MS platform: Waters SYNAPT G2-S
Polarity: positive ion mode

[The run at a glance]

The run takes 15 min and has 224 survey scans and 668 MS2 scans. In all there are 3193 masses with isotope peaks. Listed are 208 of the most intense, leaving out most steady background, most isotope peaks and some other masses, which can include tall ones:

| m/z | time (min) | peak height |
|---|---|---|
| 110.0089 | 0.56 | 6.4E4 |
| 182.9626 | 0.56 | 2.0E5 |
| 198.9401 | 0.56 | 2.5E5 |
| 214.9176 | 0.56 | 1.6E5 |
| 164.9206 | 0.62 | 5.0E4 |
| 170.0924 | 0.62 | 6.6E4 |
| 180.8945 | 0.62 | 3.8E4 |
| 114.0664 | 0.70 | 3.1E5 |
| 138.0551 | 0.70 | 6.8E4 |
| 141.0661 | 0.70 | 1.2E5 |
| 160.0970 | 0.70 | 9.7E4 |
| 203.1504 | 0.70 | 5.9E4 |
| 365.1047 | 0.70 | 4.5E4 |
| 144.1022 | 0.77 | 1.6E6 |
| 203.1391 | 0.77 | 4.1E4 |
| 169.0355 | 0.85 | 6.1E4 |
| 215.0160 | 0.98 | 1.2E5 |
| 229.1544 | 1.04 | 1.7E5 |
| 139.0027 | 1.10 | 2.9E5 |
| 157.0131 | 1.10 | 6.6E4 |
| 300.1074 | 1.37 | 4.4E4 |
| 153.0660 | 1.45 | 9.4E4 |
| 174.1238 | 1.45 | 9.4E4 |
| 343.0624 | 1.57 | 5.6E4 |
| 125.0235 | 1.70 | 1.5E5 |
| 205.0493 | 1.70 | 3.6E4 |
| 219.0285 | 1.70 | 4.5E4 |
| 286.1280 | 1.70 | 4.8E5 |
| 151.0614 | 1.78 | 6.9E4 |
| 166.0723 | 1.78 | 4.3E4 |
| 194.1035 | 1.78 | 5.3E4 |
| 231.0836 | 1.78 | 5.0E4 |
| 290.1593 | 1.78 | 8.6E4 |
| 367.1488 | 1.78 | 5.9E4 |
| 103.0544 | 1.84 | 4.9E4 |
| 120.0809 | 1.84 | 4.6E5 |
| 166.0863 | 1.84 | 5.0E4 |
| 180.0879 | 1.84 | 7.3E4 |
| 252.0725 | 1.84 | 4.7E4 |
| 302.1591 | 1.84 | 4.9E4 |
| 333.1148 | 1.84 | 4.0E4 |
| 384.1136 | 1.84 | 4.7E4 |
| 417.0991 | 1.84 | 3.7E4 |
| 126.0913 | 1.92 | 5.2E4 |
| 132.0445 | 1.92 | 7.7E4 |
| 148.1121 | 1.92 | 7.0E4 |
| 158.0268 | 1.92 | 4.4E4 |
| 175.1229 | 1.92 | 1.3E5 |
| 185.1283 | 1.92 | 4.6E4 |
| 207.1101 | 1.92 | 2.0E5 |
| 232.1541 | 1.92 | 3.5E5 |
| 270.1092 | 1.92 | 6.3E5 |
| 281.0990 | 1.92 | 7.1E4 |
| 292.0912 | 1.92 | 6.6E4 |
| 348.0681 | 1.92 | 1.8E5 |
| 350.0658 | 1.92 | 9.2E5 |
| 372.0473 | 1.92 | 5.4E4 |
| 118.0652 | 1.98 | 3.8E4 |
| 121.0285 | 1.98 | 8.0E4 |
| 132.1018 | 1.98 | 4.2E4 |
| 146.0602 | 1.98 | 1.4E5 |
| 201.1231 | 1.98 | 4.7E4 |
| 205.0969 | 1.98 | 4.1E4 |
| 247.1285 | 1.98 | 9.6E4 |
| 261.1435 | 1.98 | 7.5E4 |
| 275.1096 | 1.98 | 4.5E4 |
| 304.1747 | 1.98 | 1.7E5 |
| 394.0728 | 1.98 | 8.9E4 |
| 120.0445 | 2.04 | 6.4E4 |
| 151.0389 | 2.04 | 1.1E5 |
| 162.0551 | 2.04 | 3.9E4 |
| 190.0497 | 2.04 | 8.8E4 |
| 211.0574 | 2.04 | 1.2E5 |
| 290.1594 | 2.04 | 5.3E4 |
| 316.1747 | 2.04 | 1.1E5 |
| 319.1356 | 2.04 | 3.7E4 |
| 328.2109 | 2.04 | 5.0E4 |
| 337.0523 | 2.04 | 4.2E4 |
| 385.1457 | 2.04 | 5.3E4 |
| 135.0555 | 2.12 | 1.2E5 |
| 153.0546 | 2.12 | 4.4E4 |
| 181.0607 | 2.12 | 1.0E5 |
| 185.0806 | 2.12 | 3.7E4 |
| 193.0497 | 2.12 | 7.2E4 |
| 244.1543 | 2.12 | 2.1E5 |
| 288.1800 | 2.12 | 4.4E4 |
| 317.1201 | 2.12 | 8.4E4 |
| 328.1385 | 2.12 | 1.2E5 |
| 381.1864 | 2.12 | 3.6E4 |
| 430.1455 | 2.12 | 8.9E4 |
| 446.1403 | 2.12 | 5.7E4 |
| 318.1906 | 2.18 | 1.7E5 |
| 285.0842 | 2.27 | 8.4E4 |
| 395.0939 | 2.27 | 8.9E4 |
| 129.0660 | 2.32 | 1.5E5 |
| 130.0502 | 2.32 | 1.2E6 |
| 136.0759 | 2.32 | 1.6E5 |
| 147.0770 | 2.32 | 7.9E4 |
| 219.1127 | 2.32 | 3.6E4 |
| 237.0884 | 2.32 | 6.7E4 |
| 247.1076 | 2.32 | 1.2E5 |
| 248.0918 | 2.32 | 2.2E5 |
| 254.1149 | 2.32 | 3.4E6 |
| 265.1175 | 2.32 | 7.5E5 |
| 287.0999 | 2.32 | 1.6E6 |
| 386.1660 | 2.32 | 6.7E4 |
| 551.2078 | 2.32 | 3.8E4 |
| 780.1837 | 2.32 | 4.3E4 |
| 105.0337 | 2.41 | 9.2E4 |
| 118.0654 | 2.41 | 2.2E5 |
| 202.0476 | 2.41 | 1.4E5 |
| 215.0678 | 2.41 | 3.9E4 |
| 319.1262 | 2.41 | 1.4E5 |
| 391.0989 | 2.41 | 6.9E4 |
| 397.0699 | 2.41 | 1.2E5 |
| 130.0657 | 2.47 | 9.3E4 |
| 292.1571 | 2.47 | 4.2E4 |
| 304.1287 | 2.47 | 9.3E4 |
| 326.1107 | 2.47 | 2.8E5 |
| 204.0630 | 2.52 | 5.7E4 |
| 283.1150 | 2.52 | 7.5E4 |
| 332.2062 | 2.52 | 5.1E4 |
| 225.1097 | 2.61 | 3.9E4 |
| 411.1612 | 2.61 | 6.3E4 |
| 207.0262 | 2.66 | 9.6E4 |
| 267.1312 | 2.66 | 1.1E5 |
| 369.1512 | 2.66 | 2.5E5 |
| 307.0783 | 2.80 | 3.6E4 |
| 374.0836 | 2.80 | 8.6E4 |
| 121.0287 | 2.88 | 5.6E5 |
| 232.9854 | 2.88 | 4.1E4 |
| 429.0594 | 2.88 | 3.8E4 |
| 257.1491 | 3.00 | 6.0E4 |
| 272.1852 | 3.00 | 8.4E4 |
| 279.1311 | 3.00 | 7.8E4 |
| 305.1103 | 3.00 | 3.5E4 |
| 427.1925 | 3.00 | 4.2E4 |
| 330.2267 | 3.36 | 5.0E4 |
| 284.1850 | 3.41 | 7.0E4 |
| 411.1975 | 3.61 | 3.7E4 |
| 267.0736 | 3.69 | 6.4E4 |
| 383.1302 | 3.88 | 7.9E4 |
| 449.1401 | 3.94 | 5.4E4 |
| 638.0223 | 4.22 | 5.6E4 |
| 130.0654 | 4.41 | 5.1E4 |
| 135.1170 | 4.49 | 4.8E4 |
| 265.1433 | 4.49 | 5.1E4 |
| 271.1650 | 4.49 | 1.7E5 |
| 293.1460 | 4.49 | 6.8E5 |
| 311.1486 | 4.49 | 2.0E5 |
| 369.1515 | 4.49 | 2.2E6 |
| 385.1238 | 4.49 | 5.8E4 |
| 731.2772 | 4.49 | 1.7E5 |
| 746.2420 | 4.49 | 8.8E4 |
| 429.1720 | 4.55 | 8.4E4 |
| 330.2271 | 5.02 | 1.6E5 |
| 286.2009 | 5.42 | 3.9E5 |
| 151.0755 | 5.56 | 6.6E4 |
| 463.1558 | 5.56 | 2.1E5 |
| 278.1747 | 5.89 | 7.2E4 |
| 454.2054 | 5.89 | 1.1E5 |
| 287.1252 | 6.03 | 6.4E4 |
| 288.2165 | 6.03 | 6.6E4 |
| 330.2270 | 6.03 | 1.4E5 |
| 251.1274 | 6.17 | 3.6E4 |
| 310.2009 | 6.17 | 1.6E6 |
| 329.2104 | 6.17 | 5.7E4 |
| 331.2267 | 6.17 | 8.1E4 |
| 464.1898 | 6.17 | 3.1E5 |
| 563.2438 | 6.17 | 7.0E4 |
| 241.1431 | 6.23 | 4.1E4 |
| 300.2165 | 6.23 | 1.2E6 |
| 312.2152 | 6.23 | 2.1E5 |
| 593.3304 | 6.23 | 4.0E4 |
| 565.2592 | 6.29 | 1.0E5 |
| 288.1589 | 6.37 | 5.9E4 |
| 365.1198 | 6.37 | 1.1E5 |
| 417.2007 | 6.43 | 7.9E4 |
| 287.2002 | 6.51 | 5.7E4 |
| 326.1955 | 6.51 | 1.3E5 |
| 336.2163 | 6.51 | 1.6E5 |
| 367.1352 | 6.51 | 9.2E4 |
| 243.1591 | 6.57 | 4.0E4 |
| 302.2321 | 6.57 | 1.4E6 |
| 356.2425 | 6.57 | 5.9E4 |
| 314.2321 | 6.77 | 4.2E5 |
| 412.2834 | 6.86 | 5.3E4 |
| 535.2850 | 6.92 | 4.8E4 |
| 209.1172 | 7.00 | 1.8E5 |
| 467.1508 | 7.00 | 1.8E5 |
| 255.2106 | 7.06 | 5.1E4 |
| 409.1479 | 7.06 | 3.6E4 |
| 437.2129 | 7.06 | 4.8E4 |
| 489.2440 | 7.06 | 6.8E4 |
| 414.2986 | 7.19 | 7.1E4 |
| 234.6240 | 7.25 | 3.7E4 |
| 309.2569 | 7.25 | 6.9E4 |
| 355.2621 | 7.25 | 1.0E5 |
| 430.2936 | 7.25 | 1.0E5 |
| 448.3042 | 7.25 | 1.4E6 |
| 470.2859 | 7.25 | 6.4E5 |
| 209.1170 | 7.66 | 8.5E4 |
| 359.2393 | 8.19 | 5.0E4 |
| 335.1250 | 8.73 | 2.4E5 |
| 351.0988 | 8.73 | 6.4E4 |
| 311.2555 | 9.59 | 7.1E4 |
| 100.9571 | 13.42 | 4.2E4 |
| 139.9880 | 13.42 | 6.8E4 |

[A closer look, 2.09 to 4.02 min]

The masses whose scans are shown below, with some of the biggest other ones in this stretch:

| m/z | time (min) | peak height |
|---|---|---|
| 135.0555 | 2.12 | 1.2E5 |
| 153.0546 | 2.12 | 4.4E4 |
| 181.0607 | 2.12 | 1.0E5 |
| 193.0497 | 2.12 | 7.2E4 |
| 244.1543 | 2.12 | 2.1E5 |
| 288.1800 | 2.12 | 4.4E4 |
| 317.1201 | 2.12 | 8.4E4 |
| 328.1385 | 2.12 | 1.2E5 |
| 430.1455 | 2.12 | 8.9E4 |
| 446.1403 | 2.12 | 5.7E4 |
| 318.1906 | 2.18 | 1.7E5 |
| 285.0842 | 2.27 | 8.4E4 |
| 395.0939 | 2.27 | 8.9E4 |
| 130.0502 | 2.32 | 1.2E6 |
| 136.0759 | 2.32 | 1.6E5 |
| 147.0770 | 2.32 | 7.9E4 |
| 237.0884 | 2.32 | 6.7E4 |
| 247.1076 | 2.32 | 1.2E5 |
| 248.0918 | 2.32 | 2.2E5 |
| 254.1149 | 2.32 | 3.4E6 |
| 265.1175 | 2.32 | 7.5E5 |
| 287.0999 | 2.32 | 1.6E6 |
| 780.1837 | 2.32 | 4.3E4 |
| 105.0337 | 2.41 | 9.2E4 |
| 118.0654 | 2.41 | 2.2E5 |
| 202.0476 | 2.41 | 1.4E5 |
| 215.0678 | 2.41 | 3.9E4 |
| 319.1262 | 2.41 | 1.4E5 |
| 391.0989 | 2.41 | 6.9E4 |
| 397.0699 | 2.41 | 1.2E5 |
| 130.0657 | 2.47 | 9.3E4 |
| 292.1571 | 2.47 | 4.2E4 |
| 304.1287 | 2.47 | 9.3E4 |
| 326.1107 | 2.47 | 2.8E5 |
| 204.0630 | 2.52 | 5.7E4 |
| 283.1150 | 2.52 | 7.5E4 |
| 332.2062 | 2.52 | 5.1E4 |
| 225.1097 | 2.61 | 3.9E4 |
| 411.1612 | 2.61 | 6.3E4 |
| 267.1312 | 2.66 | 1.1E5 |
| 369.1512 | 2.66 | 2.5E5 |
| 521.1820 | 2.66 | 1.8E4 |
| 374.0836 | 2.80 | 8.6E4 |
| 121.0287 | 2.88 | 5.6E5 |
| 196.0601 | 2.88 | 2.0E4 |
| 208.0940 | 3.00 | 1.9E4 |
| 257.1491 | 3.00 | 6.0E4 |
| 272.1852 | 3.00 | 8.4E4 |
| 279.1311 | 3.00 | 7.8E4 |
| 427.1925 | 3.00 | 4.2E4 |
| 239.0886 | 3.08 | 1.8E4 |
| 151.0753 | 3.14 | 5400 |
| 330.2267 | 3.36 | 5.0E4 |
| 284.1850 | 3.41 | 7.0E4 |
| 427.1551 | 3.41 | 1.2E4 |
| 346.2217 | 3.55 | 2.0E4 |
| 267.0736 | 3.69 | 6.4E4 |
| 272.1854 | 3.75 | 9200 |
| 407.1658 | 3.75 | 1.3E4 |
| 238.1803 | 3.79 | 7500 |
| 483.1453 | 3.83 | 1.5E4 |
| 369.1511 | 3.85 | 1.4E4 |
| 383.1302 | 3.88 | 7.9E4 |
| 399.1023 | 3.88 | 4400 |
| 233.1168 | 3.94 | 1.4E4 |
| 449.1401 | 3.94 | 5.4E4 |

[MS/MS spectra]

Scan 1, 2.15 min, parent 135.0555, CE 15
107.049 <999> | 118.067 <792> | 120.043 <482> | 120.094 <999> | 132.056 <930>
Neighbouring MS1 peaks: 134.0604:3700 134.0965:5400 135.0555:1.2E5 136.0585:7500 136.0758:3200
Tentative composition C7H7N2O+. Much of the strong signal is not assigned to this ion.

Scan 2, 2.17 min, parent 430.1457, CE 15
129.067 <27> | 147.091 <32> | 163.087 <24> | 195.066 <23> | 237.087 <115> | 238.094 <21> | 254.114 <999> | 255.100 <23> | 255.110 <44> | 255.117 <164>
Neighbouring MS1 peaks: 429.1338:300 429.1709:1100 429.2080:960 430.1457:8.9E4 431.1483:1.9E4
Mass differences fit C6H8O6 to 254.114. Tentative formulas, best first: C17H24N3O10+, score 0.42. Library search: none.

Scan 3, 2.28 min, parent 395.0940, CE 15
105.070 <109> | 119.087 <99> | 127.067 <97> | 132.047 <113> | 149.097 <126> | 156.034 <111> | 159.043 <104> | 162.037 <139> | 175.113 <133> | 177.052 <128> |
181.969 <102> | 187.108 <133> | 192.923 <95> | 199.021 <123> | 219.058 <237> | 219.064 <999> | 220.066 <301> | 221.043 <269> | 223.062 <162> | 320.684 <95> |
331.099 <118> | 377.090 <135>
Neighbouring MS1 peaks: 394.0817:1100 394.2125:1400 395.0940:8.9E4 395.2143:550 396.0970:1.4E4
Tentative composition C16H20NaO10+. A better scan would help confirm this. (p = 0.90).
Fragment ions:
- m/z 223.062 C11H11O5+
- m/z 219.064 C10H12NaO4+
- m/z 199.021 C6H8NaO6+
- m/z 187.108 C11H16NaO+
- m/z 177.052 C8H10NaO3+
- m/z 175.113 C12H15O+
- m/z 159.043 C10H7O2+
- m/z 149.097 C10H13O+
- m/z 119.087 C9H11+
- m/z 105.070 C8H9+

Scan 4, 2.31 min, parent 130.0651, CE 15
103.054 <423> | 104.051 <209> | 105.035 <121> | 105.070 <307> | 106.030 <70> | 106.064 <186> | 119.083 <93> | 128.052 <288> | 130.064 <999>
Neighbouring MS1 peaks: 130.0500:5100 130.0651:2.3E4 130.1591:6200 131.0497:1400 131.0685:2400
The ion is C9H8N+. Possibly formed in the source.

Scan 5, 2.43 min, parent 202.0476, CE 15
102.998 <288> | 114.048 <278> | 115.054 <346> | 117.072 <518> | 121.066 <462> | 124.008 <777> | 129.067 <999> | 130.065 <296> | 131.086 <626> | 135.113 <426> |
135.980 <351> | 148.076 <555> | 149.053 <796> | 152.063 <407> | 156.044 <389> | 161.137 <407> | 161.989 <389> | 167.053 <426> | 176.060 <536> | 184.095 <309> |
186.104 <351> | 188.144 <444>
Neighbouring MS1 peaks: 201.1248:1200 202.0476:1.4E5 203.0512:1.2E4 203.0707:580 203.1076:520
The ion is C9H9NNaO3+. Another ion of the same compound would help confirm this. Much of the strong signal is not assigned to this ion.

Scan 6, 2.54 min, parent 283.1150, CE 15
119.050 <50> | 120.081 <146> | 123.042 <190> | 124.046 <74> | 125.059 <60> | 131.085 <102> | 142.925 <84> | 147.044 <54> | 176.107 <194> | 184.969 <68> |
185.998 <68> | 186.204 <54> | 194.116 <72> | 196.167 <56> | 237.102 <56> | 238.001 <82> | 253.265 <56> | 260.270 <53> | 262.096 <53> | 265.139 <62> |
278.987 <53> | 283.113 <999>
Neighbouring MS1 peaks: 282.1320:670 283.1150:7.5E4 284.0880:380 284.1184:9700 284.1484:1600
By mass alone: 120.081 C8H10N+. No formula scored well. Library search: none.

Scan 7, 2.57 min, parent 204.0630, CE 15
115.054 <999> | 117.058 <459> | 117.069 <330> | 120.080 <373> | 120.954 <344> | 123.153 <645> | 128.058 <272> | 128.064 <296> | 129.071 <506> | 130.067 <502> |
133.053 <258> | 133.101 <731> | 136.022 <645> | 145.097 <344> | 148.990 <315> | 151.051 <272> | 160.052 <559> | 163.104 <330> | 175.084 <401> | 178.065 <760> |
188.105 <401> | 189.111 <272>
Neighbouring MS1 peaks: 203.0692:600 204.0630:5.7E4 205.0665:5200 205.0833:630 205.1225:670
Tentative composition C9H11NNaO3+. Another ion of the same compound would help confirm this. Much of the strong signal is not assigned to this ion.

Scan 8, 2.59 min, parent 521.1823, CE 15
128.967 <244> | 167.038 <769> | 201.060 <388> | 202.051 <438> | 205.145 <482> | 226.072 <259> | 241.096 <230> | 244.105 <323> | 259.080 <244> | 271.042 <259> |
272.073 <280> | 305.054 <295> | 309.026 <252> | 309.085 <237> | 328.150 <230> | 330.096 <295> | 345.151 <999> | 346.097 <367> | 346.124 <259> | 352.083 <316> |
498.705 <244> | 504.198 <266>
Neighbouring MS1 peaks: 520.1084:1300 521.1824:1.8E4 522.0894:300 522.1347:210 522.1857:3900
Mass differences fit C6H8O6 to 345.151. No formula scored well. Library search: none.

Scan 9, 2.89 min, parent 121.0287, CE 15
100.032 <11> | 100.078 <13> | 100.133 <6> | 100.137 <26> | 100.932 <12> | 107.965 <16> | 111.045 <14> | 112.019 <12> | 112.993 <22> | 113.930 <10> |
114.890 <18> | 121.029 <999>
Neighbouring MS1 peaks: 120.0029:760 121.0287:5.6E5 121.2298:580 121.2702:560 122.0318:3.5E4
Tentative composition C7H5O2+. Possibly formed in the source.

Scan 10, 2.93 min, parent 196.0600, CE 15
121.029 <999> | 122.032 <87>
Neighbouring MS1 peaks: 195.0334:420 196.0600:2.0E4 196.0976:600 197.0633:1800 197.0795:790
Tentative composition C9H10NO4+. (p = 0.52).
Fragment ions:
- m/z 121.029 C7H5O2+ (C2H5NO2 lost)
Ranked candidates for C9H9NO4 [M+H]+:
- salamidacetic acid, NC(=O)c1ccccc1OCC(=O)O (0.12)
- 4-Hydroxyhippuric acid, O=C(O)CNC(=O)c1ccc(O)cc1 (0.04)
- something else (0.84)

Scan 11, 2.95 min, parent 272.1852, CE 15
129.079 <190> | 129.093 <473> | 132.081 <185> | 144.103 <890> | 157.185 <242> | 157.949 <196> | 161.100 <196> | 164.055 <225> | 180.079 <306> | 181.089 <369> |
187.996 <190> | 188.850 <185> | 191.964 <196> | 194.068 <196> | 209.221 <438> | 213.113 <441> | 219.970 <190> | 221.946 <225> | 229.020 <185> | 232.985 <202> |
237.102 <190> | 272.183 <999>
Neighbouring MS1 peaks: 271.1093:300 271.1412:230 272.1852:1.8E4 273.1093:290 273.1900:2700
Tentative composition C14H26NO4+. Much of the strong signal is not assigned to this ion.

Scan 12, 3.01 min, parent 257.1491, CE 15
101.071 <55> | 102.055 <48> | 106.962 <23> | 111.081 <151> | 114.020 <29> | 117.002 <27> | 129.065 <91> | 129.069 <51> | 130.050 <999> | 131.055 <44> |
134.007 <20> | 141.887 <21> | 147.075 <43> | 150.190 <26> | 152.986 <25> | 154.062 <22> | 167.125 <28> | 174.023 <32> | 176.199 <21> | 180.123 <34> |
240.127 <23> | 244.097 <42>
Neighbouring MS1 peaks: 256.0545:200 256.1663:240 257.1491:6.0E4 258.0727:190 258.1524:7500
C12H21N2O4+; most likely C12H20N2O4 as [M+H]+. No structure assigned. (p = 0.89).
Fragment ions:
- m/z 130.050 C5H8NO3+
- m/z 129.069 C10H9+
- m/z 129.065 C5H9N2O2+
- m/z 111.081 C7H11O+
- m/z 102.055 C4H8NO2+
- m/z 101.071 C4H9N2O+
Ranked candidates for C12H20N2O4 [M+H]+:
- C=CCCCCC(=O)NC(CCC(N)=O)C(=O)O (in silico) (0.08)
- N(2)-[(2E)-3-methylhex-2-enoyl]-glutamine, CCCC(C)=CC(=O)NC(CCC(N)=O)C(=O)O (0.03)
- something else (0.89)

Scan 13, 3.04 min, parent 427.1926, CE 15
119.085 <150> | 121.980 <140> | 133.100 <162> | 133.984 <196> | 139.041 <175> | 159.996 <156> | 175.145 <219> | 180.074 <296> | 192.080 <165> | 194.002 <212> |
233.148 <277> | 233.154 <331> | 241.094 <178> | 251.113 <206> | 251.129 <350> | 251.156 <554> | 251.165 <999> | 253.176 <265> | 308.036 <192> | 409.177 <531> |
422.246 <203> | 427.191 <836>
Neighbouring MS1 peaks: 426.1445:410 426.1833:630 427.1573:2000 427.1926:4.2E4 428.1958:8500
The ion is C19H32NaO9+. A better scan would help confirm this.

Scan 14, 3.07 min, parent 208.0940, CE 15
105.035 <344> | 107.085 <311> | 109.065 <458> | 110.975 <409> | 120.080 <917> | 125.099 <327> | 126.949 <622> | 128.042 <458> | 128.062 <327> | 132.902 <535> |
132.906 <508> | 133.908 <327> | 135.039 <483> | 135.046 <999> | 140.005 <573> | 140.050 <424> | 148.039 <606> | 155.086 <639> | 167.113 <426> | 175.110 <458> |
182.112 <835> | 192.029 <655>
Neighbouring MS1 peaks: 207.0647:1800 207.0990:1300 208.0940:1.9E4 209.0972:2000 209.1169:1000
Tentative composition C9H15NNaO3+. Another ion of the same compound would help confirm this. Much of the strong signal is not assigned to this ion.

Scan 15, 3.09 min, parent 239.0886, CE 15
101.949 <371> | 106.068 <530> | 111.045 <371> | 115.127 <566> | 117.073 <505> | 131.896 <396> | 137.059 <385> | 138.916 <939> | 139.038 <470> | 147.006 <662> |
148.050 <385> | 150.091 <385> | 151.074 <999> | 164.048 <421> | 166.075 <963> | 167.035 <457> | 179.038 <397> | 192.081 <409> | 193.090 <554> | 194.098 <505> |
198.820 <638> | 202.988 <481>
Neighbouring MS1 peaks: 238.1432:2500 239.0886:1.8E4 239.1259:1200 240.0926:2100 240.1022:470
By mass alone: 111.045 C6H7O2+. No formula scored well. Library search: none.

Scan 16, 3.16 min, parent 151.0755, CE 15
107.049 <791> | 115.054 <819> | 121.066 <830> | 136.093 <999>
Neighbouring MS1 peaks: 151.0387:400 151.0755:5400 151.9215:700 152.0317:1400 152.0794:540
C9H11O2+; most likely C9H10O2 as [M+H]+. No structure assigned. (p = 0.83).
Fragment ions:
- m/z 121.066 C8H9O+ (CH2O lost)
- m/z 115.054 C9H7+ (2 H2O lost)
- m/z 107.049 C7H7O+ (C2H4O lost)
Ranked candidates for C9H10O2 [M+H]+:
- Phenyl glycidyl ether, c1ccc(OCC2CO2)cc1 (0.35)
- p-Coumaryl alcohol, OCC=Cc1ccc(O)cc1 (0.07)
- non-2-en-4,6-diyne-1,9-diol, OCC=CC#CC#CCCO (0.06)
- 6-(3-methyloxiran-2-yl)hexa-3,5-diyn-1-ol, CC1OC1C#CC#CCCO (0.05)
- something else (0.47)

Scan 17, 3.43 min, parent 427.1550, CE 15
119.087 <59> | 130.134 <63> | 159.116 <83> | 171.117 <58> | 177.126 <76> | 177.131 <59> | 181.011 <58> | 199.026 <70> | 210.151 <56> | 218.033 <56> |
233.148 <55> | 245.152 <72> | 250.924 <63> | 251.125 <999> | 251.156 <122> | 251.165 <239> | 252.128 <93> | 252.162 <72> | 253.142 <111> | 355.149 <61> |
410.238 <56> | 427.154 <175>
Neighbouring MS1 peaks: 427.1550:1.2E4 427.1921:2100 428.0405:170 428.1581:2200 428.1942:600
Mass differences fit C6H8O6 to 251.125. By mass alone: 130.134 C6H16N3+. No formula scored well. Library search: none.

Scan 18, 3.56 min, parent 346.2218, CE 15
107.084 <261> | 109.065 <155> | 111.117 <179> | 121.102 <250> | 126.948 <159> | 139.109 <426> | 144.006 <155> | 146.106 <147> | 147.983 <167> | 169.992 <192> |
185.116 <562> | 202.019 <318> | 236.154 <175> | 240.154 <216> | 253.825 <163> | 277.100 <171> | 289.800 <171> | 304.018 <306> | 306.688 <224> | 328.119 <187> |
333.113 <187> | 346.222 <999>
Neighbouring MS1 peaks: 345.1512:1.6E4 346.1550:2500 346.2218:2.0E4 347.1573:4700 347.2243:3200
By mass alone: 121.102 C9H13+, 111.117 C8H15+. No formula scored well. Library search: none.

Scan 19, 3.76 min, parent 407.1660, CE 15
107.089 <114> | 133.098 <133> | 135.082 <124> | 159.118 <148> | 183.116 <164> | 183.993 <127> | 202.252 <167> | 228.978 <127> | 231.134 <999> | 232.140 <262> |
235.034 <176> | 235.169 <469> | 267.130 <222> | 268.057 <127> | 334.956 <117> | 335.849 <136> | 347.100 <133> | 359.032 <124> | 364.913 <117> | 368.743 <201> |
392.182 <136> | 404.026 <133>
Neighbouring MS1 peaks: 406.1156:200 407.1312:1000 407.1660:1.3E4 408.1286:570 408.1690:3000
Mass differences fit C6H8O6 to 231.134. By mass alone: 159.118 C12H15+. No formula scored well. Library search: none.

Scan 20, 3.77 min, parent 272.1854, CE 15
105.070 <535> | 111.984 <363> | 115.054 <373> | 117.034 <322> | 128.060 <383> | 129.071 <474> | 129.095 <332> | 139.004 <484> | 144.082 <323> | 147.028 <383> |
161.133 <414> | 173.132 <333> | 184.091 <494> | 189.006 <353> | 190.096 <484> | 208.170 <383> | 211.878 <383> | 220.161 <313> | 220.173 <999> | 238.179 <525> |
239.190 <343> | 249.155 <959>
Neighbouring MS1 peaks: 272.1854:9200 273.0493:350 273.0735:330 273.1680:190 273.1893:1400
Mass differences fit CH2O2 + H2O to 208.170. No formula scored well. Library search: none.

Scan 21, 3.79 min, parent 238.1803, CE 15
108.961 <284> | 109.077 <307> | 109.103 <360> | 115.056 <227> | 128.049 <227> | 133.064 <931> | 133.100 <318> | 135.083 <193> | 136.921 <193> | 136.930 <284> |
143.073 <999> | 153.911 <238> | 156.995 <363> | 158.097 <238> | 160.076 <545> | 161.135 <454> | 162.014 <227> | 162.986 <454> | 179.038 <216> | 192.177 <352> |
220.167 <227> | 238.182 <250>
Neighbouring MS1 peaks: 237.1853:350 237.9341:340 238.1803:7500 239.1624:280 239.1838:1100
Tentative composition C14H24NO2+. Much of the strong signal is not assigned to this ion.

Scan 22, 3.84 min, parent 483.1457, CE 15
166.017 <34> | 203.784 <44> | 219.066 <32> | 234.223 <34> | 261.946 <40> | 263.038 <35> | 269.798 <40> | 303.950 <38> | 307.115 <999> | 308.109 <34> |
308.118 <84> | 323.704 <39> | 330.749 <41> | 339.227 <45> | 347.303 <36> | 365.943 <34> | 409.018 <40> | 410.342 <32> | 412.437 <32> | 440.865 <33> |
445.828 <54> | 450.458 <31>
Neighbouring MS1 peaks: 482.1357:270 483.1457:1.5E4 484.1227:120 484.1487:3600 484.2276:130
Tentative composition C20H28NaO12+. A better scan would help confirm this. (p = 0.75).
Fragment ions:
- m/z 307.115 C14H20NaO6+

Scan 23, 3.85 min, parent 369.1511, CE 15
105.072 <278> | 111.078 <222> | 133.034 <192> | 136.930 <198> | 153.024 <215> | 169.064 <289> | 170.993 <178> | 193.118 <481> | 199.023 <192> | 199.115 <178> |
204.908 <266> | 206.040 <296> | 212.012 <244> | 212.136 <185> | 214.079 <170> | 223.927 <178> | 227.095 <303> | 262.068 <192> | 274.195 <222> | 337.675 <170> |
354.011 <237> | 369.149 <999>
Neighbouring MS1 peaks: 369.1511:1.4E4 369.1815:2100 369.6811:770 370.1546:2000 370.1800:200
Tentative composition C16H26NaO8+. A better scan would help confirm this. Much of the strong signal is not assigned to this ion.

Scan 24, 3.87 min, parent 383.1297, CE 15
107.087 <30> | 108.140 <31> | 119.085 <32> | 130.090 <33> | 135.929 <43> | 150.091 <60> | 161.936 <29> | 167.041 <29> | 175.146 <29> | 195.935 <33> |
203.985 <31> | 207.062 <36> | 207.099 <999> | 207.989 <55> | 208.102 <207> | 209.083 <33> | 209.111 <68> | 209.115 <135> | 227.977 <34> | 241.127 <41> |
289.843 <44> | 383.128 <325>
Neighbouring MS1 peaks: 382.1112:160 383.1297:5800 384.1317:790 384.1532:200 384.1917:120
C16H24NaO9+; most likely C16H24O9 as [M+Na]+. No structure assigned. A better scan would help confirm this. (p = 0.71).
Fragment ions:
- m/z 383.128 precursor
- m/z 241.127 C9H21O7+
- m/z 209.115 C10H18NaO3+
- m/z 207.099 C10H16NaO3+

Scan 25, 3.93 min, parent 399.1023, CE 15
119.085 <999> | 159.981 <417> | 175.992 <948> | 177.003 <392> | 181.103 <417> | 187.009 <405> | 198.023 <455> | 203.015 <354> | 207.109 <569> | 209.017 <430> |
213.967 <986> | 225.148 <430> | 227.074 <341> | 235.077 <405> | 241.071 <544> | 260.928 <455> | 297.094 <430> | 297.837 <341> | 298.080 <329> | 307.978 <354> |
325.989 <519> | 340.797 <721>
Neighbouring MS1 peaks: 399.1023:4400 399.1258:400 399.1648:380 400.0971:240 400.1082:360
Appears at about the same time as scan 24, and the two masses fit one molecule, C16H24O9, as [M+Na]+ there and [M+K]+ here. Going by this scan only: By mass alone: 119.085 C9H11+. No formula scored well. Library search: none.

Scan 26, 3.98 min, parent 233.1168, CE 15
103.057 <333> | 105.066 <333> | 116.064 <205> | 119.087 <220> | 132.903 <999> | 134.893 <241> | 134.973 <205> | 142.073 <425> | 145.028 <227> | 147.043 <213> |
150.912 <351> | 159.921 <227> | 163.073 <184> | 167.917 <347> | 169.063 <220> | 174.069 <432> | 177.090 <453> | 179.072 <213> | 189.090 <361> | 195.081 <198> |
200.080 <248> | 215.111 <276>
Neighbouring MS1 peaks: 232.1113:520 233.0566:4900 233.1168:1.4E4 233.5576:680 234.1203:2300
Tentative composition C14H17O3+. Much of the strong signal is not assigned to this ion.

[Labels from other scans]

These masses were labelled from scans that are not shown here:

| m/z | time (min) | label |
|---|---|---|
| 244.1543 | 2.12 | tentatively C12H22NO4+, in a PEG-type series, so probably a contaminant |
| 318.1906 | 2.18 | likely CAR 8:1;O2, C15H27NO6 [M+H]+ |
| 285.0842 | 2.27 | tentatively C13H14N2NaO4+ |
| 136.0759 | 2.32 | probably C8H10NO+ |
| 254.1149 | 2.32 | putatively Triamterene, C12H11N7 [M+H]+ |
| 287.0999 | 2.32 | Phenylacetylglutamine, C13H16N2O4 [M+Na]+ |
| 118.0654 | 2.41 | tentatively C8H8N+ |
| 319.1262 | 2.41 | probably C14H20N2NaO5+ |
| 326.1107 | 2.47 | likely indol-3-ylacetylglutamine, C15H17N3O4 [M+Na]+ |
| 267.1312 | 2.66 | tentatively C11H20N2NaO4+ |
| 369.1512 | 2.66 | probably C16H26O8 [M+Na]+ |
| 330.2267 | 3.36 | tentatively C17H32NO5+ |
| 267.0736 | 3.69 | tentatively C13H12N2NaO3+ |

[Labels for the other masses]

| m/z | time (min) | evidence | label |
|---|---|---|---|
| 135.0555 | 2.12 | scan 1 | tentatively C7H7N2O+ (the spectrum may be mixed) |
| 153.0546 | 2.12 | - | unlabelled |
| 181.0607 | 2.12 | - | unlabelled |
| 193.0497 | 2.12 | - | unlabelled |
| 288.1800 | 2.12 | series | probably an ethoxylated polymer, in a series 44.026 Da apart in neutral mass |
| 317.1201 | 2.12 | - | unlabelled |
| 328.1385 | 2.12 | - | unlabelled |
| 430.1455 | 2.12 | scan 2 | unlabelled |
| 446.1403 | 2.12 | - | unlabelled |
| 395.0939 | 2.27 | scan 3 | tentatively C16H20NaO10+ |
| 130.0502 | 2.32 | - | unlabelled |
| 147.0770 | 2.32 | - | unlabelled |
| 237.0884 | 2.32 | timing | probably [M+H-NH3]+ of the molecule that gives 254.1149 (putatively Triamterene) |
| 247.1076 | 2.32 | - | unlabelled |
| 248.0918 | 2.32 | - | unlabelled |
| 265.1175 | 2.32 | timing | probably [M+H]+ of the molecule that gives 287.0999 (Phenylacetylglutamine) |
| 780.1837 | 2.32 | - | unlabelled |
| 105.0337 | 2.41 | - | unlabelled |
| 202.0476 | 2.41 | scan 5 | probably C9H9NNaO3+ (the spectrum may be mixed) |
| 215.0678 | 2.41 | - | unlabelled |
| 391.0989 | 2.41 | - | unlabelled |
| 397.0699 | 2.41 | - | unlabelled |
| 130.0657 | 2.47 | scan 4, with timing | C9H8N+, probably an in-source fragment of the molecule that gives 202.0476 (C9H9NNaO3+) |
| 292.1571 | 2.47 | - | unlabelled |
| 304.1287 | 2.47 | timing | probably [M+H]+ of the molecule that gives 326.1107 (likely indol-3-ylacetylglutamine) |
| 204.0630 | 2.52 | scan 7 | tentatively C9H11NNaO3+ (the spectrum may be mixed) |
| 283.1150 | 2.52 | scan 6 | unlabelled |
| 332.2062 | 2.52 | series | probably an ethoxylated polymer, in a series 44.026 Da apart in neutral mass |
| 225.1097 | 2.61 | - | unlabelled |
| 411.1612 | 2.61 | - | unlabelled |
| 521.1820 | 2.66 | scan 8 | unlabelled |
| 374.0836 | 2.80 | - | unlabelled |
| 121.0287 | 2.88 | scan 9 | tentatively C7H5O2+ |
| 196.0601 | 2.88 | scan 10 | tentatively C9H10NO4+ |
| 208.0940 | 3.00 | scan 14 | tentatively C9H15NNaO3+ (the spectrum may be mixed) |
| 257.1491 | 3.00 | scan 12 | probably C12H20N2O4 [M+H]+ |
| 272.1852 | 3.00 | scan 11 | tentatively C14H26NO4+ (the spectrum may be mixed) |
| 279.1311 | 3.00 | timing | probably [M+Na]+ of the molecule that gives 257.1491 (C12H20N2O4) |
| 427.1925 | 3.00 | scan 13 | probably C19H32NaO9+ |
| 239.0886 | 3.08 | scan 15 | unlabelled |
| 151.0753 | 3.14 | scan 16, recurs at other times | probably C9H10O2 [M+H]+ (perhaps background, or a peak's tail) |
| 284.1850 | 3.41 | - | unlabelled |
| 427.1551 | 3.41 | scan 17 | unlabelled |
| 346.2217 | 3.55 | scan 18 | unlabelled |
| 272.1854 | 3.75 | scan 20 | unlabelled |
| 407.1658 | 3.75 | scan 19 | unlabelled |
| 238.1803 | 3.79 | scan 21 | tentatively C14H24NO2+ (the spectrum may be mixed) |
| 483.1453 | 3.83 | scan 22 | tentatively C20H28NaO12+ |
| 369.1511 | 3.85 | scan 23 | tentatively C16H26NaO8+ (the spectrum may be mixed) |
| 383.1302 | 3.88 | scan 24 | probably C16H24O9 [M+Na]+ |
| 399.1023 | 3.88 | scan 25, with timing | probably [M+K]+ of the molecule that gives 383.1302 (C16H24O9) |
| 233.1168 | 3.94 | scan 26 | tentatively C14H17O3+ (the spectrum may be mixed) |
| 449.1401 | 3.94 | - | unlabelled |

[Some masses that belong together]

- At 2.32 min, 2 masses probably come from one molecule, putatively Triamterene (C12H11N7): 254.1149 [M+H]+ and 237.0884 [M+H-NH3]+.
- At 2.32 min, 2 masses probably come from one molecule, Phenylacetylglutamine (C13H16N2O4): 287.0999 [M+Na]+ and 265.1175 [M+H]+.
- At 2.47 min, 2 masses probably come from one molecule, likely indol-3-ylacetylglutamine (C15H17N3O4): 326.1107 [M+Na]+ and 304.1287 [M+H]+.
- At 3.00 min, 2 masses probably come from one molecule, C12H20N2O4: 257.1491 [M+H]+ and 279.1311 [M+Na]+.
- At 3.88 min, 2 masses probably come from one molecule, C16H24O9: 383.1302 [M+Na]+ and 399.1023 [M+K]+.